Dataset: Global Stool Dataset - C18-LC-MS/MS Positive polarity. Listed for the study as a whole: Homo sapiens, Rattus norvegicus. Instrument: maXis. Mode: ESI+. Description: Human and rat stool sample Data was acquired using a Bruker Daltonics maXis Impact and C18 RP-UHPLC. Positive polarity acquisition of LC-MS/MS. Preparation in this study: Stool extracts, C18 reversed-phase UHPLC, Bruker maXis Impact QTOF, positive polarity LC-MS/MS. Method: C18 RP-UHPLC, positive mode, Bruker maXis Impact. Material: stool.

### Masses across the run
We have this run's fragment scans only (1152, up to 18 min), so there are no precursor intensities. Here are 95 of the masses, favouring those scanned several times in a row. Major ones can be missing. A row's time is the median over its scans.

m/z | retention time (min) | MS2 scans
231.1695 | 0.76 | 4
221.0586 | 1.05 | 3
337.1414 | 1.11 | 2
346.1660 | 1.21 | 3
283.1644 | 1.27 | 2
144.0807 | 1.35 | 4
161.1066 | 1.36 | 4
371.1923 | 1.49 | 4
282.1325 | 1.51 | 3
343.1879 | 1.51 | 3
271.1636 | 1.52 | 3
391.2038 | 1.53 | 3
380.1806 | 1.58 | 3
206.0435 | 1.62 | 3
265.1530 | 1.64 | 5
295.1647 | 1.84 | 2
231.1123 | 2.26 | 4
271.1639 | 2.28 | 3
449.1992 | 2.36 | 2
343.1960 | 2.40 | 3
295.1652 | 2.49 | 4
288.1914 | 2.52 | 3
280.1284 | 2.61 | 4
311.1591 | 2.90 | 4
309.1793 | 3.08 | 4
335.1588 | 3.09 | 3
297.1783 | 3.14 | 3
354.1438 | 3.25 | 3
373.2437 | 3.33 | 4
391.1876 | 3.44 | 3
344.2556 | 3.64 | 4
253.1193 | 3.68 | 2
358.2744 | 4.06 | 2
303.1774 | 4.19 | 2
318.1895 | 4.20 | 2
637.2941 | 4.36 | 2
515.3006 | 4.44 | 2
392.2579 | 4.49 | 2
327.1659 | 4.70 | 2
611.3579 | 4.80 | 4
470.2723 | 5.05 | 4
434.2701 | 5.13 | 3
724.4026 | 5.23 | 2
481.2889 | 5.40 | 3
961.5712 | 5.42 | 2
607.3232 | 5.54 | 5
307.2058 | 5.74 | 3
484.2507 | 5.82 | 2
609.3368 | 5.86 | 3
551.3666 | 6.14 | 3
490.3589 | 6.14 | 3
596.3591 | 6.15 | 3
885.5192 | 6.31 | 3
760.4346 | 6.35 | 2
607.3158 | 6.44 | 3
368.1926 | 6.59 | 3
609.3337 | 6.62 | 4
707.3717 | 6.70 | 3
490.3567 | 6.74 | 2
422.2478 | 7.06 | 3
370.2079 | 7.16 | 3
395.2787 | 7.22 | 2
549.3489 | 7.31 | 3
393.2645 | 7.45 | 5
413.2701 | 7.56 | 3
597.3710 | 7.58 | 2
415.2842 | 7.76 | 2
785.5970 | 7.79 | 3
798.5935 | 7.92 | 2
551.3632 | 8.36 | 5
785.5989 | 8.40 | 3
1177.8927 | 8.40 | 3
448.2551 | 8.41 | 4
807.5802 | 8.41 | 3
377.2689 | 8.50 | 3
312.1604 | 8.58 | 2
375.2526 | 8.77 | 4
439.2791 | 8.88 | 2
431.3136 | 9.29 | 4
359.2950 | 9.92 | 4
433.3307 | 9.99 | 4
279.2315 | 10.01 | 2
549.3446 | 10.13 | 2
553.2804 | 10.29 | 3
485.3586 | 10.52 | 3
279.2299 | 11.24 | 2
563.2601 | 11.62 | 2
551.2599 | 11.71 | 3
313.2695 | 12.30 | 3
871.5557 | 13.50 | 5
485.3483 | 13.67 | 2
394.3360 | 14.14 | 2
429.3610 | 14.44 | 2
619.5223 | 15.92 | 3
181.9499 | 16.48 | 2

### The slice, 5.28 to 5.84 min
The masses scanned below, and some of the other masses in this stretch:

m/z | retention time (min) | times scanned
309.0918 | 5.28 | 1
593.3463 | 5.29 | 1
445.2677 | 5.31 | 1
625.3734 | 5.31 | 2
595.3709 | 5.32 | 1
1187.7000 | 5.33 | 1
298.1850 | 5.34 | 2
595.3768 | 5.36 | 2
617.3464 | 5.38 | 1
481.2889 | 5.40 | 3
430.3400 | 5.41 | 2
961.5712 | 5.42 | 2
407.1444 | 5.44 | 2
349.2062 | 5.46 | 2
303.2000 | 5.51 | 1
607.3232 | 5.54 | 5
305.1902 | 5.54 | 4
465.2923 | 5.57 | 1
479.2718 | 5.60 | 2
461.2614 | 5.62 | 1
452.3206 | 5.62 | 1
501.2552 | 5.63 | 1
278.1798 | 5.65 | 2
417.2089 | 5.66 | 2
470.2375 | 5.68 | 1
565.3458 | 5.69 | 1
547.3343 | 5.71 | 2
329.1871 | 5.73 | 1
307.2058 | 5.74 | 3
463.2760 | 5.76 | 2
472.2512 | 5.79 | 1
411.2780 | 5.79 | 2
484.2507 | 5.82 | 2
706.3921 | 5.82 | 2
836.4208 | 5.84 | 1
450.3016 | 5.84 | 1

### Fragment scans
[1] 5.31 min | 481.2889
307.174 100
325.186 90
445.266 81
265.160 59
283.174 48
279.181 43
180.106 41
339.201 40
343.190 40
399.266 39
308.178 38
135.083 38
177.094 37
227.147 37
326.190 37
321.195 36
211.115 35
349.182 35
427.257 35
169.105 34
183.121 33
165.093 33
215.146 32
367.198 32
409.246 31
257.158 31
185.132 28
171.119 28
Precursor loses 2 H2O to 445.266, 3 H2O to 427.257.

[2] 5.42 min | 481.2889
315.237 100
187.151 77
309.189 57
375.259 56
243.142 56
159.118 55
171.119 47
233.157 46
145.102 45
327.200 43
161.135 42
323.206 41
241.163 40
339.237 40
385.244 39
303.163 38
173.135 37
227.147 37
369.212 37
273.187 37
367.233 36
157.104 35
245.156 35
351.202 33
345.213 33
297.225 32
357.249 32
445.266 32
Precursor loses 2 H2O to 445.266. Low-mass fragments fit 159.118 C12H15+, 145.102 C11H13+.

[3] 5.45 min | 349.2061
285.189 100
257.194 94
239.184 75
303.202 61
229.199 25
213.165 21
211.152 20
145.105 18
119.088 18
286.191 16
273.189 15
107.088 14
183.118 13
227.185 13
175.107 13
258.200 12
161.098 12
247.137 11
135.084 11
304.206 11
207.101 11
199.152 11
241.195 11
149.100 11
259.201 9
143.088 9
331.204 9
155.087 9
Formula candidates: C17H33O5S+, score 0.22. Precursor loses CH2O2 + H2O to 285.189. Low-mass fragments fit 155.087 C12H11+.

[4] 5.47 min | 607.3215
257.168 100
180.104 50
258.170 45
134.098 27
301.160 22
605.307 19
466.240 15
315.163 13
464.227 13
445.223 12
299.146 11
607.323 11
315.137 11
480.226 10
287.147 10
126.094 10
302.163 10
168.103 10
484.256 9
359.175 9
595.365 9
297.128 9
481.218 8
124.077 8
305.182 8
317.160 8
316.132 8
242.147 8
Ion formula probably C33H43N4O7+. This scan alone may not settle the call.
Annotated peaks:
  124.077 = C7H10NO+
  134.098 = C9H12N+
  168.103 = C9H14NO2+
  180.104 = C10H14NO2+
  287.147 = C14H23O6+
  297.128 = C22H17O+
  299.146 = C22H19O+
  301.160 = C22H21O+
  305.182 = C12H25N4O5+
  466.240 = C31H32NO3+

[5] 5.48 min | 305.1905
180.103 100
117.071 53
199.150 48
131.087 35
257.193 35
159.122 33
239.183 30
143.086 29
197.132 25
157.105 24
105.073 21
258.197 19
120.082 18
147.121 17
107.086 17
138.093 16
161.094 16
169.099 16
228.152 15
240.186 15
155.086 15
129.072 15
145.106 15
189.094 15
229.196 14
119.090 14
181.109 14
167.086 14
Low-mass fragments fit 143.086 C11H11+, 131.087 C10H11+, 117.071 C9H9+.

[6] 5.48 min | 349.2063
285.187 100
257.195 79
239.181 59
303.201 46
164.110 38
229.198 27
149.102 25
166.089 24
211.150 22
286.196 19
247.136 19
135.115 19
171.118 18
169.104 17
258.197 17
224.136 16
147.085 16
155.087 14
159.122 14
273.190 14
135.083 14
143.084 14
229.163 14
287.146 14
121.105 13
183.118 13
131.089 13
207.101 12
The ion is C20H29O5+. This scan alone may not settle the call. Some main peaks are unassigned, so the spectrum may be mixed.

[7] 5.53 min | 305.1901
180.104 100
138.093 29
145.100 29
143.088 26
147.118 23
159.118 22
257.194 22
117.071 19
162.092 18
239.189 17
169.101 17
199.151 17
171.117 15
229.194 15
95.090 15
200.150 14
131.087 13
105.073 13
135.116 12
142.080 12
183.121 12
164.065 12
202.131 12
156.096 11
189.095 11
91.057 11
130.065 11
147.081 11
Low-mass fragments fit 171.117 C13H15+, 159.118 C12H15+, 147.118 C11H15+, 117.071 C9H9+.

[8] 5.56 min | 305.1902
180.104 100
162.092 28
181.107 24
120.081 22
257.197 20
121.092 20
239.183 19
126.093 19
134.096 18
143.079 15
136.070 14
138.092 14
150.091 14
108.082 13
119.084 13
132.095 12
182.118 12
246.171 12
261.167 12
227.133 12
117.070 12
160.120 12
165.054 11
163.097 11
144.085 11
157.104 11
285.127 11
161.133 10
Low-mass fragments fit 161.133 C12H17+, 126.093 C7H12NO+, 108.082 C7H10N+.

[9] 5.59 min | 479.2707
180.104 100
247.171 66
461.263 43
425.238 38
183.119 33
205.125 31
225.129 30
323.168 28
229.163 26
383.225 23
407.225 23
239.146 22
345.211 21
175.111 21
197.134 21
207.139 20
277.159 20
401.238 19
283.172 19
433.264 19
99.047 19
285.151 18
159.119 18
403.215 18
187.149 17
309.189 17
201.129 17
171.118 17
C26H39O8+; most likely C26H38O8 as [M+H]+. No structure assigned.
Annotated peaks:
  159.119 = C12H15+
  171.118 = C13H15+
  175.111 = C12H15O+
  183.119 = C14H15+
  187.149 = C14H19+
  197.134 = C15H17+
  201.129 = C14H17O+
  205.125 = C13H17O2+
  207.139 = C13H19O2+
  225.129 = C16H17O+
  247.171 = C16H23O2+
  283.172 = C19H23O2+ loss of C7H16O6
  285.151 = C18H21O3+ loss of C8H18O5
  309.189 = C14H29O7+ loss of C12H10O
  323.168 = C14H27O8+ loss of C12H12
  383.225 = C24H31O4+
  403.215 = C23H31O6+ loss of C3H8O2
  407.225 = C26H31O4+
  433.264 = C25H37O6+ loss of CH2O2
Structure candidates for C26H38O8 [M+H]+, most likely first:
  C=C1CC2C(C)(CCC(=O)O)C(C(C)(C)O)CCC2(C)C2C(=O)OC(C)(C(=O)OC)C(=O)C12C: 18%
  C=C1CC2C(C)(CCC(=O)O)C(C(C)(C)O)CCC2(C)C2(C(=O)OC)C(=O)C(C)(O)C(=O)C12C: 4%
  not listed: 78%

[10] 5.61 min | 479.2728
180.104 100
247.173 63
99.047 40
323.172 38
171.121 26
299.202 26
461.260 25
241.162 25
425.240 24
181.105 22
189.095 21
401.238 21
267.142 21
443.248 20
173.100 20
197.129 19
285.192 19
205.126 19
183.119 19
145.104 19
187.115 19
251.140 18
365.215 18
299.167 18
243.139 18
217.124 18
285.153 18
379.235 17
Precursor loses H2O to 461.260, 2 H2O to 443.248, 3 H2O to 425.240.

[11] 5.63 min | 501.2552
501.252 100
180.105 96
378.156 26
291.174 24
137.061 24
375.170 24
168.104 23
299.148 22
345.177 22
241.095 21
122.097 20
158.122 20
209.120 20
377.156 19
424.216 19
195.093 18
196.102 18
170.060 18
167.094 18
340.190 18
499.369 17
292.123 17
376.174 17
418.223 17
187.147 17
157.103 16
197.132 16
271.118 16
Appears at about the same time as scan 9, and together they fit one molecule, C26H38O8, as [M+H]+ there and [M+Na]+ here. From this scan alone: Low-mass fragments fit 168.104 C9H14NO2+, 157.103 C12H13+, 122.097 C8H12N+.

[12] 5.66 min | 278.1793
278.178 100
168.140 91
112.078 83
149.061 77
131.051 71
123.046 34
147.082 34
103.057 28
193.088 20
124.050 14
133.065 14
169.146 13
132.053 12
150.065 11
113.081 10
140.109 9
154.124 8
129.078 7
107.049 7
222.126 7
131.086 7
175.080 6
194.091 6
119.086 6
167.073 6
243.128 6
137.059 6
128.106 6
C16H24NO3+; most likely C16H23NO3 as [M+H]+. No structure assigned.
Annotated peaks:
  107.049 = C7H7O+ loss of C9H17NO2
  119.086 = C9H11+ loss of C7H13NO3
  128.106 = C7H14NO+ loss of C9H10O2
  131.051 = C9H7O+ loss of C7H17NO2
  131.086 = C10H11+ loss of C6H13NO3
  133.065 = C9H9O+ loss of C7H15NO2
  137.059 = C8H9O2+ loss of C8H15NO
  147.082 = C10H11O+ loss of C6H13NO2
  149.061 = C9H9O2+ loss of C7H15NO
  154.124 = C9H16NO+ loss of C7H8O2
  168.140 = C10H18NO+ loss of C6H6O2
  193.088 = C11H13O3+ loss of C5H11N
  278.178 = C16H24NO3+ precursor
Structure candidates for C16H23NO3 [M+H]+, most likely first:
  O=C(CCCCc1ccc(O)c(O)c1)N1CCCCC1: 44%
  not listed: 56%

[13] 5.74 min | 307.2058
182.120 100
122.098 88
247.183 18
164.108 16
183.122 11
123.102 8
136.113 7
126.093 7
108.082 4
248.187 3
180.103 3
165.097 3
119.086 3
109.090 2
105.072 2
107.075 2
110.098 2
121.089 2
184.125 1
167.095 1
Ion formula probably C17H27N2O3+.
Annotated peaks:
  108.082 = C7H10N+ loss of C10H17NO3
  122.098 = C8H12N+ loss of C9H15NO3
  126.093 = C7H12NO+ loss of C10H15NO2
  136.113 = C9H14N+ loss of C8H13NO3
  164.108 = C10H14NO+ loss of C7H13NO2
  182.120 = C10H16NO2+ loss of C7H11NO
  247.183 = C15H23N2O+ loss of C2H4O2

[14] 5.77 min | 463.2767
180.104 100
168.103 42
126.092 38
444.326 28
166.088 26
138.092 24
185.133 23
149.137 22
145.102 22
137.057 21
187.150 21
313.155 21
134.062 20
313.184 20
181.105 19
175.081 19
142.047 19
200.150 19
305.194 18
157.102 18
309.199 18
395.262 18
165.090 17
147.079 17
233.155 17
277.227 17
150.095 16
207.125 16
Low-mass fragments fit 157.102 C12H13+, 145.102 C11H13+.

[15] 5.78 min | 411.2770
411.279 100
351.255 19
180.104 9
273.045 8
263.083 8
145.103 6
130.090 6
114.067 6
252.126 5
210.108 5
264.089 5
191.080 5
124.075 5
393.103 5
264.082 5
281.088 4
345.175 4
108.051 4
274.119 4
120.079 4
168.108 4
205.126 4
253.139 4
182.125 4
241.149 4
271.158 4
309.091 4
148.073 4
Precursor loses C2H4O2 to 351.255.

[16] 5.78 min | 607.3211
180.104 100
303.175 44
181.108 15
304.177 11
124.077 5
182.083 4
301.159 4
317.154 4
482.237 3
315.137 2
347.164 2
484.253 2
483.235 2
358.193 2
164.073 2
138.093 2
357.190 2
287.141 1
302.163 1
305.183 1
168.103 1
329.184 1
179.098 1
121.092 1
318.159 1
C33H43N4O7+; most likely C33H42N4O7 as [M+H]+. No structure assigned. Some main peaks are unassigned, so the spectrum may be mixed.

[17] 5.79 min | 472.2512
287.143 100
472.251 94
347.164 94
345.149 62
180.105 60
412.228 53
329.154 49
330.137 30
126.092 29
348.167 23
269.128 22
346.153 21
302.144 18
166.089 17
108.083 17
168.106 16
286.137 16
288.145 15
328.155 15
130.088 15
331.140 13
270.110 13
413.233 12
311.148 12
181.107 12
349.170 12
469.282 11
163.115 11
Precursor loses C2H4O2 to 412.228. Low-mass fragments fit 130.088 C6H12NO2+.

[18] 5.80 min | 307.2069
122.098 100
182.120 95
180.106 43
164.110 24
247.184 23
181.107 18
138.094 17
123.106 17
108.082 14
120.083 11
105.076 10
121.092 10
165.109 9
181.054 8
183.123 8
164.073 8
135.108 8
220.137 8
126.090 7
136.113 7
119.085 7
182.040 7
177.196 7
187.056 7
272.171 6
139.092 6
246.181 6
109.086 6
Precursor loses C2H4O2 to 247.184.

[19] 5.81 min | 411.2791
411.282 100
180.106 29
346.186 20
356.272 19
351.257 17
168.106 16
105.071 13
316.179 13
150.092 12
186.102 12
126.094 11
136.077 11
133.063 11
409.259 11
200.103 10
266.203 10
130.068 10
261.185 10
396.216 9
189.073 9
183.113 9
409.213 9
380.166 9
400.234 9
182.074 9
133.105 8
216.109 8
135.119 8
Precursor loses C2H4O2 to 351.257. Low-mass fragments fit 136.077 C8H10NO+, 135.119 C10H15+, 105.071 C8H9+. Possible markers: 136.077 (tyrosine immonium).

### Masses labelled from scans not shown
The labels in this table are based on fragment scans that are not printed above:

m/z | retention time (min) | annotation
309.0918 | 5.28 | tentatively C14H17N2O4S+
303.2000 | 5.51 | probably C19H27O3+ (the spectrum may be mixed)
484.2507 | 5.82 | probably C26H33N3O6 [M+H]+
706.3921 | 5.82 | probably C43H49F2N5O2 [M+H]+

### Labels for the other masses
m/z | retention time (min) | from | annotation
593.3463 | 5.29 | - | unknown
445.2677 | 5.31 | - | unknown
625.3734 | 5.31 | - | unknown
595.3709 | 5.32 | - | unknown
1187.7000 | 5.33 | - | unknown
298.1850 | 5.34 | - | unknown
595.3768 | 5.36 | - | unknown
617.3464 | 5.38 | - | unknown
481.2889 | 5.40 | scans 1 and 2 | unknown
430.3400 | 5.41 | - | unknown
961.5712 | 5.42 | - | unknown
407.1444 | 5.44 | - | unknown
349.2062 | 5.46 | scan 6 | probably C20H29O5+ (the spectrum may be mixed)
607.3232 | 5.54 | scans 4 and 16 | probably C33H42N4O7 [M+H]+ (the spectrum may be mixed)
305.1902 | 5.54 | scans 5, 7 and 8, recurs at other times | unknown (perhaps background, or a peak's tail)
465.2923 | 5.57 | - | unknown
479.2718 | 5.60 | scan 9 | probably C26H38O8 [M+H]+
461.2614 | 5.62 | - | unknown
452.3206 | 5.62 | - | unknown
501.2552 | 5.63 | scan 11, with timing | probably [M+Na]+ of the molecule that gives 479.2718 (C26H38O8)
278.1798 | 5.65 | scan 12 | probably C16H23NO3 [M+H]+
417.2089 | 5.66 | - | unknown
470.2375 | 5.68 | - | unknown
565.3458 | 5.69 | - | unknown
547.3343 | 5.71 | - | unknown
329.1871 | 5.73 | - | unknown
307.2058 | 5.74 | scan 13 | tentatively C17H27N2O3+
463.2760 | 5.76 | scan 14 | unknown
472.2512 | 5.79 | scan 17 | unknown
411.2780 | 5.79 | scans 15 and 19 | unknown
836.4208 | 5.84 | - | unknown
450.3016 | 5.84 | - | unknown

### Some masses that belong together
- At 5.60 min, 2 masses probably come from one molecule, C26H38O8: 479.2718 [M+H]+ and 501.2552 [M+Na]+.